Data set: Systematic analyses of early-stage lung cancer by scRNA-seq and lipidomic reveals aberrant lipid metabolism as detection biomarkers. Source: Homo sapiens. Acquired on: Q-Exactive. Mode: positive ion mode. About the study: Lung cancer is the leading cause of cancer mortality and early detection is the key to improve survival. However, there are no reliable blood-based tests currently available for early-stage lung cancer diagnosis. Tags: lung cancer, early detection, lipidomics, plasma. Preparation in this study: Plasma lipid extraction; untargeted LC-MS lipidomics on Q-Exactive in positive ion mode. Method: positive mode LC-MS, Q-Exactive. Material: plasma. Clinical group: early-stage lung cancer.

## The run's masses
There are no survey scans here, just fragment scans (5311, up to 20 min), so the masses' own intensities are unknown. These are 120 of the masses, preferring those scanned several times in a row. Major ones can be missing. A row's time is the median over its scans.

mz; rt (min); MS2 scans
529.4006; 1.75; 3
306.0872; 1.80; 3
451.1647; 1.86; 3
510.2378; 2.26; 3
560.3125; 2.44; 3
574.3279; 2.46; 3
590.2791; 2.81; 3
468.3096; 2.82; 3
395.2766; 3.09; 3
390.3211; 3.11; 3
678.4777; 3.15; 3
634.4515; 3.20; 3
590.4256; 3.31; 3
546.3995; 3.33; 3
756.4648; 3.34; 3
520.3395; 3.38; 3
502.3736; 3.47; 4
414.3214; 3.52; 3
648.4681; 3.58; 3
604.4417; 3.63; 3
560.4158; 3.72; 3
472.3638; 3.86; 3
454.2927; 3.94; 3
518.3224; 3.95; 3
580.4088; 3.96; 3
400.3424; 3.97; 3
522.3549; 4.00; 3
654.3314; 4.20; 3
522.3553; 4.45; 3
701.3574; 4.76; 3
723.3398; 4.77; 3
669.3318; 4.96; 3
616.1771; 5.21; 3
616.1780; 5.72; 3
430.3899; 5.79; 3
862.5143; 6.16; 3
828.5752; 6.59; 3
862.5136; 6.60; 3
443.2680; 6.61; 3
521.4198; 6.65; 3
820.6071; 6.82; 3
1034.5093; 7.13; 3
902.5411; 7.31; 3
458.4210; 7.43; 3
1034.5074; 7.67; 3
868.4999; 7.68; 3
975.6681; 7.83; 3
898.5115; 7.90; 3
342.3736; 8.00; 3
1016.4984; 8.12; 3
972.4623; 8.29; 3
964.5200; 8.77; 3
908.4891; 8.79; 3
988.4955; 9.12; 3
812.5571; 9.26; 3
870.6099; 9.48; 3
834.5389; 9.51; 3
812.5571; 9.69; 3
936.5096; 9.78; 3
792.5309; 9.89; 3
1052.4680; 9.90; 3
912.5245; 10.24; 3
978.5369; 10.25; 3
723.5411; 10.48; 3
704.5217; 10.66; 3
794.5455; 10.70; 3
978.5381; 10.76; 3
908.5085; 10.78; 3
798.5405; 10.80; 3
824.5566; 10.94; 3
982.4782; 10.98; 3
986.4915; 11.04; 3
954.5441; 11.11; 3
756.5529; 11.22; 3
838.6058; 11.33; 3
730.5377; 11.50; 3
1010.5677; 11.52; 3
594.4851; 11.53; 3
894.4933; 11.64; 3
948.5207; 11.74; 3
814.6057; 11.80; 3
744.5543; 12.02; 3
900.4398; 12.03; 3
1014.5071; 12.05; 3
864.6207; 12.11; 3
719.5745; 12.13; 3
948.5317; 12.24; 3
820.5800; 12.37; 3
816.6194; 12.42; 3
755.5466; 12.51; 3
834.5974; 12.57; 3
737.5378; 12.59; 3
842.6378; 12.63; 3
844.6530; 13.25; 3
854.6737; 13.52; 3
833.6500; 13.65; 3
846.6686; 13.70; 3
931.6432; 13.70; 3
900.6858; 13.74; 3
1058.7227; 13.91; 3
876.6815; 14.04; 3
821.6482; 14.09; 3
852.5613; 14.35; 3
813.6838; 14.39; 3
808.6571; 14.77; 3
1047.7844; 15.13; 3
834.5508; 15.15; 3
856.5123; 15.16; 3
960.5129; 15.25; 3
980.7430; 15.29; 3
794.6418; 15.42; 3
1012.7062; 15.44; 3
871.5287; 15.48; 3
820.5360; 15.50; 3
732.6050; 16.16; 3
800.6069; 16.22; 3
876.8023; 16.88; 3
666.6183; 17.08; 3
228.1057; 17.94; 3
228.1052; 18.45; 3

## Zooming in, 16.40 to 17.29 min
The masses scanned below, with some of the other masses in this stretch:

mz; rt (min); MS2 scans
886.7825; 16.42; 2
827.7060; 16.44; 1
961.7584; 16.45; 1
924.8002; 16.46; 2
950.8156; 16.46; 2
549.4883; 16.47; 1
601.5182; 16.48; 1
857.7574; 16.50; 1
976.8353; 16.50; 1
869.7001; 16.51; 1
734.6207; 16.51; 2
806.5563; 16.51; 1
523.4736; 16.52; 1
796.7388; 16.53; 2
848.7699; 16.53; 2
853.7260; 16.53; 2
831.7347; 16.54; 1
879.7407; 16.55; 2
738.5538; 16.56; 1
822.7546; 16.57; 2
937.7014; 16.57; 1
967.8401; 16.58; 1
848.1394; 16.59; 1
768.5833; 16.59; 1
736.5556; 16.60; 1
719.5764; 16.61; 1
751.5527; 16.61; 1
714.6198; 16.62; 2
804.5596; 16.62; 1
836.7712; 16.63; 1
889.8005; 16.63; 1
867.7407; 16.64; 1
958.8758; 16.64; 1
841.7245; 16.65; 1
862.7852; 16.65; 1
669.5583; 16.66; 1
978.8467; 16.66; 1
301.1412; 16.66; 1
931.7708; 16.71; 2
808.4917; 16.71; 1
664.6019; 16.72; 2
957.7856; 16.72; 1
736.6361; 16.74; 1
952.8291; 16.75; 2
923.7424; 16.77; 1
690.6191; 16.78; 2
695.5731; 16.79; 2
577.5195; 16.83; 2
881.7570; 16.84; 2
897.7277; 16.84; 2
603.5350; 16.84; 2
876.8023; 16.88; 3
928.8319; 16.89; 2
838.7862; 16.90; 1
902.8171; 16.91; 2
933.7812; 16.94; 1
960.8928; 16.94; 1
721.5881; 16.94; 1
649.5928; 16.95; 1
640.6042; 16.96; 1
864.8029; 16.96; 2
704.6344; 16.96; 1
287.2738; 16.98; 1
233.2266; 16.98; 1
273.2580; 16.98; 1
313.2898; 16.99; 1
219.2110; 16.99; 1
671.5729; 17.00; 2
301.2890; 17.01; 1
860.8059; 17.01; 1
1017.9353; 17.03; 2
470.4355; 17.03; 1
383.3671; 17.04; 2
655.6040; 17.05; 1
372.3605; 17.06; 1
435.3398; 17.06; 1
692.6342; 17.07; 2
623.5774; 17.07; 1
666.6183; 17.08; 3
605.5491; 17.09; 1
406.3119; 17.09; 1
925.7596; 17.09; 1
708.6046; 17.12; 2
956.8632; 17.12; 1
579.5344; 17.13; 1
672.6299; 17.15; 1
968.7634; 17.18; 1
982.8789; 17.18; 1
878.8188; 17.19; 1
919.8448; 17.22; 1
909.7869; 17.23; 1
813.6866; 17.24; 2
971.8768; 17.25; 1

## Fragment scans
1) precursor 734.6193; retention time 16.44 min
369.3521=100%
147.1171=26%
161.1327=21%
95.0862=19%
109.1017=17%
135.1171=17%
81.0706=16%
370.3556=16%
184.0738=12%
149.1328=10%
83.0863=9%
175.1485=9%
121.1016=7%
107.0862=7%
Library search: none. No formula scored well. Fragments with one fitting formula: 149.1328 C11H17+, 147.1171 C11H15+, 135.1171 C10H15+, 121.1016 C9H13+, 109.1017 C8H13+, 107.0862 C8H11+, 95.0862 C7H11+, 83.0863 C6H11+, 81.0706 C6H9+.

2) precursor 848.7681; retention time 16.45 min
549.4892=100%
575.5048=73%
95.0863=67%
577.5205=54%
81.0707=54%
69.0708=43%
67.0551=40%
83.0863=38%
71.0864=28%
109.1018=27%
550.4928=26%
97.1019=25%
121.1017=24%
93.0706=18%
[M+NH4]+ of TG 50:2, C53H98O6 (rule-based lipid annotation). Only the total of carbons and double bonds is known.
Annotated peaks:
577.5205 C37H69O4+
575.5048 C37H67O4+
549.4892 C35H65O4+
121.1017 C9H13+
109.1018 C8H13+
97.1019 C7H13+
95.0863 C7H11+
93.0706 C7H9+
83.0863 C6H11+
81.0707 C6H9+
71.0864 C5H11+
69.0708 C5H9+
67.0551 C5H7+

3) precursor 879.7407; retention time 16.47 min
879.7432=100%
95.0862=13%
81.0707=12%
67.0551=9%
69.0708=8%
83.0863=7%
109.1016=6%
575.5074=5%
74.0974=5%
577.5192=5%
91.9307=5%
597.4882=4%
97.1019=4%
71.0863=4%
C55H100NaO6+; most likely C55H100O6 as [M+Na]+. No structure assigned. Confidence 0.89. Class: Glycerolipids.
Annotated peaks:
879.7432 C55H100NaO6+ (precursor)
109.1016 C8H13+
97.1019 C7H13+
95.0862 C7H11+
83.0863 C6H11+
81.0707 C6H9+
71.0863 C5H11+
69.0708 C5H9+
67.0551 C5H7+

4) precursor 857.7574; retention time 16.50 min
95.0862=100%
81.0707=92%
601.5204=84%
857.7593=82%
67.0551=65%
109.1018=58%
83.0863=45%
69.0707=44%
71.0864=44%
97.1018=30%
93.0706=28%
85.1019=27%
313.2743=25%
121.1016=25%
Appears at about the same time as scan 3, and the two masses fit one molecule, C55H100O6, as [M+Na]+ there and [M+H]+ here. So this ion is probably C55H101O6+.
Annotated peaks:
857.7593 C55H101O6+ (precursor)
601.5204 C39H69O4+
313.2743 C19H37O3+
121.1016 C9H13+
109.1018 C8H13+
97.1018 C7H13+
95.0862 C7H11+
93.0706 C7H9+
85.1019 C6H13+
83.0863 C6H11+
81.0707 C6H9+
71.0864 C5H11+
69.0707 C5H9+
67.0551 C5H7+

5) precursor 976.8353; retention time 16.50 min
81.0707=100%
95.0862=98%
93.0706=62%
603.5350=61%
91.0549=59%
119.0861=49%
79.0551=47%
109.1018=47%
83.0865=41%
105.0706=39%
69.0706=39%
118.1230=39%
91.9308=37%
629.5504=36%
Best ion formula, uncertain: C63H110NO6+. Confidence 0.74.
Annotated peaks:
629.5504 C41H73O4+
603.5350 C39H71O4+
119.0861 C9H11+
109.1018 C8H13+
105.0706 C8H9+
95.0862 C7H11+
93.0706 C7H9+
91.0549 C7H7+
83.0865 C6H11+
81.0707 C6H9+
79.0551 C6H7+
69.0706 C5H9+

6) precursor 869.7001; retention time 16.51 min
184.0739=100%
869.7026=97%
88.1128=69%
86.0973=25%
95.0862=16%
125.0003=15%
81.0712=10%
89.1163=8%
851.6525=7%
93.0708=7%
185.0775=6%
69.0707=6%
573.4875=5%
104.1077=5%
Comes out with scan 2, and the two masses fit one molecule, C53H98O6, as [M+NH4]+ there and [M+K]+ here. Going by this scan only: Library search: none. No formula scored well. Fragments with one fitting formula: 104.1077 C5H14NO+, 95.0862 C7H11+, 93.0708 C7H9+, 88.1128 C5H14N+, 86.0973 C5H12N+, 81.0712 C6H9+, 69.0707 C5H9+.

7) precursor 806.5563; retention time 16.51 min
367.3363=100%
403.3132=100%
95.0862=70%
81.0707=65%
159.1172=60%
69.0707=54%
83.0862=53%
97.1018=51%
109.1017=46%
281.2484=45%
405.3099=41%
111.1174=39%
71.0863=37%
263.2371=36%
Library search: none. No formula scored well. Fragments with one fitting formula: 159.1172 C12H15+, 111.1174 C8H15+, 109.1017 C8H13+, 97.1018 C7H13+, 95.0862 C7H11+, 83.0862 C6H11+, 81.0707 C6H9+, 71.0863 C5H11+, 69.0707 C5H9+.

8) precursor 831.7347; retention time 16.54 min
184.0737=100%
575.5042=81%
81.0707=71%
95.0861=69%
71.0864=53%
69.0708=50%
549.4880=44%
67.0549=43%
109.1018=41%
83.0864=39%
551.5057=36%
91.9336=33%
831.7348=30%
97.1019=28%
Lipid: SM 43:0;O2 (C48H99N2O6P, [M+H]+).
Annotated peaks:
831.7348 C48H100N2O6P+ (precursor)
109.1018 C8H13+
97.1019 C7H13+
95.0861 C7H11+
83.0864 C6H11+
81.0707 C6H9+
71.0864 C5H11+
69.0708 C5H9+
67.0549 C5H7+

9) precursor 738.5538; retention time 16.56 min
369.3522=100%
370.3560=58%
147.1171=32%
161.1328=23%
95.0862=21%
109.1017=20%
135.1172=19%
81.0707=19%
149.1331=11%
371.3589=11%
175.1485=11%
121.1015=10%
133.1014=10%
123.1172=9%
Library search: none. No formula scored well. Fragments with one fitting formula: 161.1328 C12H17+, 149.1331 C11H17+, 147.1171 C11H15+, 135.1172 C10H15+, 133.1014 C10H13+, 123.1172 C9H15+, 121.1015 C9H13+, 109.1017 C8H13+, 95.0862 C7H11+, 81.0707 C6H9+.

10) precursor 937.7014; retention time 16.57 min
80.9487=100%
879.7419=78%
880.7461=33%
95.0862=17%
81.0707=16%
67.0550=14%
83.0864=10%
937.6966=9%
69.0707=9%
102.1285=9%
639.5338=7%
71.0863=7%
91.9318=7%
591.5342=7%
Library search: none. No formula scored well. Fragments with one fitting formula: 102.1285 C6H16N+, 95.0862 C7H11+, 83.0864 C6H11+, 81.0707 C6H9+, 71.0863 C5H11+, 69.0707 C5H9+, 67.0550 C5H7+.

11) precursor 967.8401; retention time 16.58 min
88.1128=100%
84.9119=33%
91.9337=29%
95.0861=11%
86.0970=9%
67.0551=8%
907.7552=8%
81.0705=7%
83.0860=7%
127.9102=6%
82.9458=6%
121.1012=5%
The ion is C61H111N2O6+. This ion alone may not settle the call. Confidence 0.90.
Annotated peaks:
121.1012 C9H13+
95.0861 C7H11+
88.1128 C5H14N+
86.0970 C5H12N+
83.0860 C6H11+
81.0705 C6H9+
67.0551 C5H7+

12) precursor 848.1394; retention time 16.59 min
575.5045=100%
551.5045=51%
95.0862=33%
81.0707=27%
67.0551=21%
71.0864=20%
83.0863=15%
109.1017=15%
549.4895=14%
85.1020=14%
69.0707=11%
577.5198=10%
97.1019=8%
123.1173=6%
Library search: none. No formula scored well. Fragments with one fitting formula: 123.1173 C9H15+, 109.1017 C8H13+, 97.1019 C7H13+, 95.0862 C7H11+, 85.1020 C6H13+, 83.0863 C6H11+, 81.0707 C6H9+, 71.0864 C5H11+, 69.0707 C5H9+, 67.0551 C5H7+.

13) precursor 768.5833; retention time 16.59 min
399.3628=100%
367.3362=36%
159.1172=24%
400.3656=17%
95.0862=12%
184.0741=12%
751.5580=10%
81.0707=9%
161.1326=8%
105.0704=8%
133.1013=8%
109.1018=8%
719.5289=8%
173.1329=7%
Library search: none. No formula scored well. Precursor loses NH3 to 751.5580. Fragments with one fitting formula: 173.1329 C13H17+, 159.1172 C12H15+, 133.1013 C10H13+, 109.1018 C8H13+, 105.0704 C8H9+, 95.0862 C7H11+, 81.0707 C6H9+.

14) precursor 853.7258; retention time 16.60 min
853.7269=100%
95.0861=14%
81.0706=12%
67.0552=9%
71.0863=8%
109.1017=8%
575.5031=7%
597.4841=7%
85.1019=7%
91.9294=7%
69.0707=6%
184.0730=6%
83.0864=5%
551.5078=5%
Appears at about the same time as scan 2, and together they fit one molecule, C53H98O6, as [M+NH4]+ there and [M+Na]+ here. From this scan alone: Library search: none. No formula scored well. Fragments with one fitting formula: 109.1017 C8H13+, 95.0861 C7H11+, 85.1019 C6H13+, 83.0864 C6H11+, 81.0706 C6H9+, 71.0863 C5H11+, 69.0707 C5H9+, 67.0552 C5H7+.

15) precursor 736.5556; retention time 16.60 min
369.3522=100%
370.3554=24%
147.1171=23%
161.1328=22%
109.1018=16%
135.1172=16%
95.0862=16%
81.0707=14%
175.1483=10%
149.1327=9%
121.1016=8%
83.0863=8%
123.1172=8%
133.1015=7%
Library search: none. No formula scored well. Fragments with one fitting formula: 161.1328 C12H17+, 149.1327 C11H17+, 147.1171 C11H15+, 135.1172 C10H15+, 133.1015 C10H13+, 123.1172 C9H15+, 121.1016 C9H13+, 109.1018 C8H13+, 95.0862 C7H11+, 83.0863 C6H11+, 81.0707 C6H9+.

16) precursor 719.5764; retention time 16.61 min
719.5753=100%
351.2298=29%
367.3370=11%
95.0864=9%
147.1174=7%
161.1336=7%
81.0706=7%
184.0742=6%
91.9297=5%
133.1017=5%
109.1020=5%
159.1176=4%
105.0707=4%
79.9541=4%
Probably CE 22:6, C49H76O2, as [M+Na]+. Confidence 0.80.
Annotated peaks:
719.5753 C49H76NaO2+ (precursor)
351.2298 C22H32NaO2+
161.1336 C12H17+
159.1176 C12H15+
147.1174 C11H15+
133.1017 C10H13+
109.1020 C8H13+
105.0707 C8H9+
95.0864 C7H11+
81.0706 C6H9+

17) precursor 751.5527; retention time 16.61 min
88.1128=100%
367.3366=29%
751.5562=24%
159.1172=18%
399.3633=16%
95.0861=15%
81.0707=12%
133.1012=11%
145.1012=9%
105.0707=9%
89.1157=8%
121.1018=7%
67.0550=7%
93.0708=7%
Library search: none. No formula scored well. Fragments with one fitting formula: 159.1172 C12H15+, 121.1018 C9H13+, 105.0707 C8H9+, 95.0861 C7H11+, 93.0708 C7H9+, 88.1128 C5H14N+, 81.0707 C6H9+, 67.0550 C5H7+.

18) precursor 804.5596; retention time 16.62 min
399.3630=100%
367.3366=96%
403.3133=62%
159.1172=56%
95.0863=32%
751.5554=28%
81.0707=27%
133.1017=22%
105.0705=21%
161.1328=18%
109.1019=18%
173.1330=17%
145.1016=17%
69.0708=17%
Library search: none. No formula scored well. Fragments with one fitting formula: 173.1330 C13H17+, 161.1328 C12H17+, 159.1172 C12H15+, 145.1016 C11H13+, 133.1017 C10H13+, 109.1019 C8H13+, 105.0705 C8H9+, 95.0863 C7H11+, 81.0707 C6H9+, 69.0708 C5H9+.

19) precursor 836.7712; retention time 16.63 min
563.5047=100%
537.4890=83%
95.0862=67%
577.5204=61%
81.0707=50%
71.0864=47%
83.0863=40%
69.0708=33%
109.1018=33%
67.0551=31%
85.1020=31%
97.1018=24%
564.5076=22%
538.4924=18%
triacylglycerol; TG 49:1; C52H98O6; [M+NH4]+. Sum composition; the individual chains are not resolved.
Annotated peaks:
577.5204 C37H69O4+
563.5047 C36H67O4+
537.4890 C34H65O4+
109.1018 C8H13+
97.1018 C7H13+
95.0862 C7H11+
85.1020 C6H13+
83.0863 C6H11+
81.0707 C6H9+
71.0864 C5H11+
69.0708 C5H9+
67.0551 C5H7+

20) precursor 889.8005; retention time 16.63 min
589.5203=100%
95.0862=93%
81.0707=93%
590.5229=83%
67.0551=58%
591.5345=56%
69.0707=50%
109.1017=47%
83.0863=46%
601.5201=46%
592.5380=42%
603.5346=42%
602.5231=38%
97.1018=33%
Best ion formula, uncertain: C56H106NO6+.

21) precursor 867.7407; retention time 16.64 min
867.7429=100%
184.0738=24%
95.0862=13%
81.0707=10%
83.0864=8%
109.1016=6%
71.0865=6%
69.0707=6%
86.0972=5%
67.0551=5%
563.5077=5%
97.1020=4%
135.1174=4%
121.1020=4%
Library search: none. No formula scored well. Fragments with one fitting formula: 135.1174 C10H15+, 121.1020 C9H13+, 109.1016 C8H13+, 97.1020 C7H13+, 95.0862 C7H11+, 86.0972 C5H12N+, 83.0864 C6H11+, 81.0707 C6H9+, 71.0865 C5H11+, 69.0707 C5H9+, 67.0551 C5H7+.

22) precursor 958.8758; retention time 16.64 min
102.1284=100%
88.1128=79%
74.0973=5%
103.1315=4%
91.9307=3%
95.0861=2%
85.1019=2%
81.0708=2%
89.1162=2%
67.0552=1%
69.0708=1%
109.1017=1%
Best ion formula, uncertain: C61H116NO6+. This scan alone may not settle the call. Confidence 0.80.

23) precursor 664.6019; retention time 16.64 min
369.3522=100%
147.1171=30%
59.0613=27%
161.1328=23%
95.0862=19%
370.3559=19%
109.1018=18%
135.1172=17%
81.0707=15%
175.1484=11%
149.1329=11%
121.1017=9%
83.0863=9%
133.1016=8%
Level 3: CE 18:3 | C45H74O2 | [M+NH4]+.
Annotated peaks:
369.3522 C27H45+
175.1484 C13H19+
161.1328 C12H17+
149.1329 C11H17+
147.1171 C11H15+
135.1172 C10H15+
133.1016 C10H13+
121.1017 C9H13+
109.1018 C8H13+
95.0862 C7H11+
83.0863 C6H11+
81.0707 C6H9+

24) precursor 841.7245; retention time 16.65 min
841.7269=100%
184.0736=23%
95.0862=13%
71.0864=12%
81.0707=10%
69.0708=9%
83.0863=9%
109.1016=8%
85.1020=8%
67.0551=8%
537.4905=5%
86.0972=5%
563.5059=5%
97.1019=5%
Appears at about the same time as scan 19, and together they fit one molecule, C52H98O6, as [M+NH4]+ there and [M+Na]+ here. From this scan alone: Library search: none. No formula scored well. Fragments with one fitting formula: 109.1016 C8H13+, 97.1019 C7H13+, 95.0862 C7H11+, 86.0972 C5H12N+, 85.1020 C6H13+, 83.0863 C6H11+, 81.0707 C6H9+, 71.0864 C5H11+, 69.0708 C5H9+, 67.0551 C5H7+.

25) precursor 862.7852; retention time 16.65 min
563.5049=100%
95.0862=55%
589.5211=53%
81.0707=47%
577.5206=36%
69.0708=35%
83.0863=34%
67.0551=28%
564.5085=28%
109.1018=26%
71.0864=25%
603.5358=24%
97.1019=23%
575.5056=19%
triacylglycerol; TG 51:2; C54H100O6; [M+NH4]+. Sum composition; the individual chains are not resolved.
Annotated peaks:
603.5358 C39H71O4+
589.5211 C38H69O4+
577.5206 C37H69O4+
575.5056 C37H67O4+
563.5049 C36H67O4+
109.1018 C8H13+
97.1019 C7H13+
95.0862 C7H11+
83.0863 C6H11+
81.0707 C6H9+
71.0864 C5H11+
69.0708 C5H9+
67.0551 C5H7+

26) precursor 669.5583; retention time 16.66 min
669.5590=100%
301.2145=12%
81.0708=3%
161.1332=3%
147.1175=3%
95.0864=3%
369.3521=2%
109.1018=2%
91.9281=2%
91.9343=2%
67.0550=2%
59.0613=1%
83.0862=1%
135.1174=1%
Appears at about the same time as scan 23, and together they fit one molecule, C45H74O2, as [M+NH4]+ there and [M+Na]+ here. Tentatively the lipid CE 18:3 (C45H74O2, [M+Na]+). Confidence 0.53.
Annotated peaks:
669.5590 C45H74NaO2+ (precursor)
301.2145 C18H30NaO2+
161.1332 C12H17+
147.1175 C11H15+
135.1174 C10H15+
109.1018 C8H13+
95.0864 C7H11+
83.0862 C6H11+
81.0708 C6H9+
67.0550 C5H7+

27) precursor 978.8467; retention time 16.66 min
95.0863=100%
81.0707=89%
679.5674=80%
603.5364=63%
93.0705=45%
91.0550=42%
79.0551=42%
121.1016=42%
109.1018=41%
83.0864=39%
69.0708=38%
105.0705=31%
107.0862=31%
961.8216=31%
Level 3: TG 60:7 | C63H108O6 | [M+NH4]+.
Annotated peaks:
961.8216 C63H109O6+ (loss of NH3)
679.5674 C45H75O4+
603.5364 C39H71O4+
121.1016 C9H13+
109.1018 C8H13+
107.0862 C8H11+
105.0705 C8H9+
95.0863 C7H11+
93.0705 C7H9+
91.0550 C7H7+
83.0864 C6H11+
81.0707 C6H9+
79.0551 C6H7+
69.0708 C5H9+

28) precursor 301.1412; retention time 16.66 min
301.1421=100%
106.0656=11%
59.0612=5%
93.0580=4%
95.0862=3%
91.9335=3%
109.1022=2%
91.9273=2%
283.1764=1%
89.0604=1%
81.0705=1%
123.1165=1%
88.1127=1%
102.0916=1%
Best ion formula, uncertain: C16H22NaO4+. This scan alone may not settle the call.

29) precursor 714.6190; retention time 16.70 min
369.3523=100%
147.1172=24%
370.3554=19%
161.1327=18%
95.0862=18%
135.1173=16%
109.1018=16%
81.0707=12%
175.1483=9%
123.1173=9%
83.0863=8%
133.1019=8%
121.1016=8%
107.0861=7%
Appears at about the same time as scan 16, and together they fit one molecule, C49H76O2, as [M+Na]+ there and [M+NH4]+ here. Lipid: CE 22:6 (C49H76O2, [M+NH4]+).
Annotated peaks:
369.3523 C27H45+
175.1483 C13H19+
161.1327 C12H17+
147.1172 C11H15+
135.1173 C10H15+
133.1019 C10H13+
123.1173 C9H15+
121.1016 C9H13+
109.1018 C8H13+
107.0861 C8H11+
95.0862 C7H11+
83.0863 C6H11+
81.0707 C6H9+

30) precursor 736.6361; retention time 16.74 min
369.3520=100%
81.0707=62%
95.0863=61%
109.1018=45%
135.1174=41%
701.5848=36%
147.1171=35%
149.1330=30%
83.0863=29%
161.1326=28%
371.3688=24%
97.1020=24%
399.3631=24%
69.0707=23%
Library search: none. No formula scored well. Fragments with one fitting formula: 149.1330 C11H17+, 147.1171 C11H15+, 135.1174 C10H15+, 109.1018 C8H13+, 97.1020 C7H13+, 95.0863 C7H11+, 83.0863 C6H11+, 81.0707 C6H9+, 69.0707 C5H9+.

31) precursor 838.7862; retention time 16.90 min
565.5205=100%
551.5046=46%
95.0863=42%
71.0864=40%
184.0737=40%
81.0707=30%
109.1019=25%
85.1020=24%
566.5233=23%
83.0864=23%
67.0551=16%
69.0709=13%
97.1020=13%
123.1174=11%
Lipid: TG 49:0 (C52H100O6, [M+NH4]+). Sum composition; the individual chains are not resolved.
Annotated peaks:
565.5205 C36H69O4+
551.5046 C35H67O4+
123.1174 C9H15+
109.1019 C8H13+
97.1020 C7H13+
95.0863 C7H11+
85.1020 C6H13+
83.0864 C6H11+
81.0707 C6H9+
71.0864 C5H11+
69.0709 C5H9+
67.0551 C5H7+

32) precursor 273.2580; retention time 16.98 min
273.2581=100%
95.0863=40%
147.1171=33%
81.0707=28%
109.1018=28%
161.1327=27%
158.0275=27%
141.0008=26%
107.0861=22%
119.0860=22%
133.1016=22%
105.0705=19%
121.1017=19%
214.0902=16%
The ion is C20H33+. Confidence 1.00.
Annotated peaks:
273.2581 C20H33+ (precursor)
161.1327 C12H17+
147.1171 C11H15+
133.1016 C10H13+
121.1017 C9H13+
119.0860 C9H11+
109.1018 C8H13+
107.0861 C8H11+
105.0705 C8H9+
95.0863 C7H11+
81.0707 C6H9+

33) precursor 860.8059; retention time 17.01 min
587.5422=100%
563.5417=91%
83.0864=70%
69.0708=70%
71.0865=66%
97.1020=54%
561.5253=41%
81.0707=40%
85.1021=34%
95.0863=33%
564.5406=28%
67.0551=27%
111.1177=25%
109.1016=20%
The ion is C55H106NO5+. Confidence 0.99. Class: Glycerolipids.
Annotated peaks:
587.5422 C39H71O3+
564.5406 C36H70NO3+
563.5417 C37H71O3+
561.5253 C37H69O3+
111.1177 C8H15+
109.1016 C8H13+
97.1020 C7H13+
95.0863 C7H11+
85.1021 C6H13+
83.0864 C6H11+
81.0707 C6H9+
71.0865 C5H11+
69.0708 C5H9+
67.0551 C5H7+

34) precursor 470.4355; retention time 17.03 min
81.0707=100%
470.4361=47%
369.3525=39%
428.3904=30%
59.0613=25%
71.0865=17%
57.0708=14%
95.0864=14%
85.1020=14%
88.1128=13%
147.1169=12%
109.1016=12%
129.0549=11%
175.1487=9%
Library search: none. Candidate ion formulas, none certain: C32H56NO+, score 0.79. Top candidate: [M+H]+ of C32H55NO. If C32H56NO+: assigned ions: 428.3904 C29H50NO+, 369.3525 C27H45+, 175.1487 C13H19+, 147.1169 C11H15+, 109.1016 C8H13+, 95.0864 C7H11+, 88.1128 C5H14N+, 85.1020 C6H13+, 81.0707 C6H9+, 71.0865 C5H11+, 57.0708 C4H9+. Precursor loses C3H6 to 428.3904.

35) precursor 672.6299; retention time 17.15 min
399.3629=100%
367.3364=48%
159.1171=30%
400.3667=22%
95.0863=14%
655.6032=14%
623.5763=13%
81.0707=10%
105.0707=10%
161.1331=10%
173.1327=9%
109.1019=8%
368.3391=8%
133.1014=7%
The ion is C44H82NO3+. Confidence 1.00. Class: Steroids and steroid derivatives.
Annotated peaks:
655.6032 C44H79O3+ (loss of NH3)
623.5763 C43H75O2+
399.3629 C28H47O+
367.3364 C27H43+
173.1327 C13H17+
161.1331 C12H17+
159.1171 C12H15+
133.1014 C10H13+
109.1019 C8H13+
105.0707 C8H9+
95.0863 C7H11+
81.0707 C6H9+

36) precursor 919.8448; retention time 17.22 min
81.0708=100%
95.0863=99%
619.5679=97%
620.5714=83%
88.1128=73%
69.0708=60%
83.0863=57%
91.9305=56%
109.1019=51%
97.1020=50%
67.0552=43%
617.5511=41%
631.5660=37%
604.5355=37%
The ion is C57H111N2O6+. This ion alone may not settle the call. Confidence 0.97.
Annotated peaks:
604.5355 C38H70NO4+
109.1019 C8H13+
97.1020 C7H13+
95.0863 C7H11+
88.1128 C5H14N+
83.0863 C6H11+
81.0708 C6H9+
69.0708 C5H9+
67.0552 C5H7+

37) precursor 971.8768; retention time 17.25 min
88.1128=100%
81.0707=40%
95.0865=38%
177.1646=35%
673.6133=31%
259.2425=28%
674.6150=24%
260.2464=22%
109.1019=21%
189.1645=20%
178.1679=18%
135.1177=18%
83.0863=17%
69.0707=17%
The ion is C62H116NO6+. Confidence 0.92. Class: Glycerolipids. The selected precursor is its M+1 isotope peak.

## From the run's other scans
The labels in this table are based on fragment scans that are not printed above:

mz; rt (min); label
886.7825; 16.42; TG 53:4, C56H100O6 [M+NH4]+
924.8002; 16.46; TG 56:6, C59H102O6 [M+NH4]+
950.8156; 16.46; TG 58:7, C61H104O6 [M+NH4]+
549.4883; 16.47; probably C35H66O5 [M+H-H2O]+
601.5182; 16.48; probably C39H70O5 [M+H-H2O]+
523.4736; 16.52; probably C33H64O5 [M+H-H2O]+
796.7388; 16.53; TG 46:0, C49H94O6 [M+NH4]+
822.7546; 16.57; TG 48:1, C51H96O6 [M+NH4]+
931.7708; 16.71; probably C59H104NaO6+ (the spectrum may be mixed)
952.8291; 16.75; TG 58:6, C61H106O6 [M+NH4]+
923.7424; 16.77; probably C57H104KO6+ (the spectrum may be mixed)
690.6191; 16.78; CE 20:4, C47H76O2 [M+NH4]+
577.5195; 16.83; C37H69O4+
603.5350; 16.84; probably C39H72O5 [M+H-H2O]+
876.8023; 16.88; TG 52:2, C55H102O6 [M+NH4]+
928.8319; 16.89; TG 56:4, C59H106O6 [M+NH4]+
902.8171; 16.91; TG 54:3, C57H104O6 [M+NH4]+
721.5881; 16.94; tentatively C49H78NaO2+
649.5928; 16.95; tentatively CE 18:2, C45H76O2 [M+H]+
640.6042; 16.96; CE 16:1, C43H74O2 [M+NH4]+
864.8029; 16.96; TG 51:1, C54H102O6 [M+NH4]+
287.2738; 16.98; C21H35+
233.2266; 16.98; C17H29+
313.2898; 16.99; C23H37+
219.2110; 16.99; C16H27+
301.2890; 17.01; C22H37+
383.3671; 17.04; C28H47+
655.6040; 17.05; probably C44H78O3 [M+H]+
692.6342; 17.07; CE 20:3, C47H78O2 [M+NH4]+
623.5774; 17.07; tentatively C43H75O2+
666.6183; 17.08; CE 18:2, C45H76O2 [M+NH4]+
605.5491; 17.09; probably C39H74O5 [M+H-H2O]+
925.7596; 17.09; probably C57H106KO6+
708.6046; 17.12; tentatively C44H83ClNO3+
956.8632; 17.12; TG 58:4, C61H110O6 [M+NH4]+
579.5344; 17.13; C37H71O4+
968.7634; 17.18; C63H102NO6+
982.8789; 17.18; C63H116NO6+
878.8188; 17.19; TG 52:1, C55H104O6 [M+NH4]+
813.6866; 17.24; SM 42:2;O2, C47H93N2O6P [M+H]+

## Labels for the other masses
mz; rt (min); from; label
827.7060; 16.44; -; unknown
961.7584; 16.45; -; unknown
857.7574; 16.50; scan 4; probably C55H100O6 [M+H]+
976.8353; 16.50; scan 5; tentatively C63H110NO6+
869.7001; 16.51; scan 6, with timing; probably [M+K]+ of the molecule that gives 848.7699 (TG 50:2)
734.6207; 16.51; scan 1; unknown
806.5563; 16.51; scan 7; unknown
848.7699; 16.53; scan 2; TG 50:2, C53H98O6 [M+NH4]+
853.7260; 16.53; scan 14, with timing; probably [M+Na]+ of the molecule that gives 848.7699 (TG 50:2)
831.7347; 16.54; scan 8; SM 43:0;O2, C48H99N2O6P [M+H]+
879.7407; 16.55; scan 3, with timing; probably [M+Na]+ of the molecule that gives 857.7574 (C55H100O6)
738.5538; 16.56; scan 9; unknown
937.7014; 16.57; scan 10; unknown
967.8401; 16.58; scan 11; probably C61H111N2O6+
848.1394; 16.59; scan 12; unknown
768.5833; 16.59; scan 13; unknown
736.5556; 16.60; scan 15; unknown
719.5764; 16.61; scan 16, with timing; probably [M+Na]+ of the molecule that gives 714.6198 (CE 22:6)
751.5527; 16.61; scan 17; unknown
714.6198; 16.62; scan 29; CE 22:6, C49H76O2 [M+NH4]+
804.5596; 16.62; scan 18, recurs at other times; unknown (perhaps background, or a peak's tail)
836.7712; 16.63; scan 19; TG 49:1, C52H98O6 [M+NH4]+
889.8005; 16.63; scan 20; perhaps an isotope peak of C56H106NO6+
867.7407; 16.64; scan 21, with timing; probably [M+Na]+ of the molecule that gives 862.7852 (TG 51:2)
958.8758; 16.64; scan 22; tentatively C61H116NO6+
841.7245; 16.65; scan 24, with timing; probably [M+Na]+ of the molecule that gives 836.7712 (TG 49:1)
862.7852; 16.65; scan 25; TG 51:2, C54H100O6 [M+NH4]+
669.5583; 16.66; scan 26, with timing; probably [M+Na]+ of the molecule that gives 664.6019 (CE 18:3)
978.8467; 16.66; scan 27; TG 60:7, C63H108O6 [M+NH4]+
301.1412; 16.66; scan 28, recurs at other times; tentatively C16H22NaO4+ (perhaps background, or a peak's tail)
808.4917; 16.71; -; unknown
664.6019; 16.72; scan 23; CE 18:3, C45H74O2 [M+NH4]+
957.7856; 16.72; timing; probably [M+Na]+ of the molecule that gives 952.8291 (TG 58:6)
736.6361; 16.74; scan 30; unknown
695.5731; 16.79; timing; probably [M+Na]+ of the molecule that gives 690.6191 (CE 20:4)
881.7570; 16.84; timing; probably [M+Na]+ of the molecule that gives 876.8023 (TG 52:2)
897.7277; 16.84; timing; probably [M+K]+ of the molecule that gives 876.8023 (TG 52:2)
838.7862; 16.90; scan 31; TG 49:0, C52H100O6 [M+NH4]+
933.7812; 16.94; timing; probably [M+Na]+ of the molecule that gives 928.8319 (TG 56:4)
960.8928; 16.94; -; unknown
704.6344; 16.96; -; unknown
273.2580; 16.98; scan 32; C20H33+
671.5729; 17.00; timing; probably [M+Na]+ of the molecule that gives 666.6183 (CE 18:2)
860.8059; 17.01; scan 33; C55H106NO5+
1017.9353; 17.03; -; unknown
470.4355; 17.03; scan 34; unknown
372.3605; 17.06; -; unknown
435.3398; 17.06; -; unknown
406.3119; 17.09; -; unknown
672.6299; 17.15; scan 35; C44H82NO3+
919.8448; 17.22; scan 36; probably C57H111N2O6+
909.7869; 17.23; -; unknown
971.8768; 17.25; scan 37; perhaps an isotope peak of C62H116NO6+

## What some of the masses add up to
- At 16.50 min, 2 masses probably come from one molecule, C55H100O6: 857.7574 [M+H]+ and 879.7407 [M+Na]+.
- At 16.53 min, 3 masses probably come from one molecule, TG 50:2 (C53H98O6): 848.7699 [M+NH4]+, 853.7260 [M+Na]+ and 869.7001 [M+K]+.
- At 16.62 min, 2 masses probably come from one molecule, CE 22:6 (C49H76O2): 714.6198 [M+NH4]+ and 719.5764 [M+Na]+.
- At 16.63 min, 2 masses probably come from one molecule, TG 49:1 (C52H98O6): 836.7712 [M+NH4]+ and 841.7245 [M+Na]+.
- At 16.65 min, 2 masses probably come from one molecule, TG 51:2 (C54H100O6): 862.7852 [M+NH4]+ and 867.7407 [M+Na]+.
- At 16.72 min, 2 masses probably come from one molecule, CE 18:3 (C45H74O2): 664.6019 [M+NH4]+ and 669.5583 [M+Na]+.
- At 16.75 min, 2 masses probably come from one molecule, TG 58:6 (C61H106O6): 952.8291 [M+NH4]+ and 957.7856 [M+Na]+.
- At 16.78 min, 2 masses probably come from one molecule, CE 20:4 (C47H76O2): 690.6191 [M+NH4]+ and 695.5731 [M+Na]+.
- At 16.88 min, 3 masses probably come from one molecule, TG 52:2 (C55H102O6): 876.8023 [M+NH4]+, 881.7570 [M+Na]+ and 897.7277 [M+K]+.
- At 16.89 min, 2 masses probably come from one molecule, TG 56:4 (C59H106O6): 928.8319 [M+NH4]+ and 933.7812 [M+Na]+.
- At 17.08 min, 2 masses probably come from one molecule, CE 18:2 (C45H76O2): 666.6183 [M+NH4]+ and 671.5729 [M+Na]+.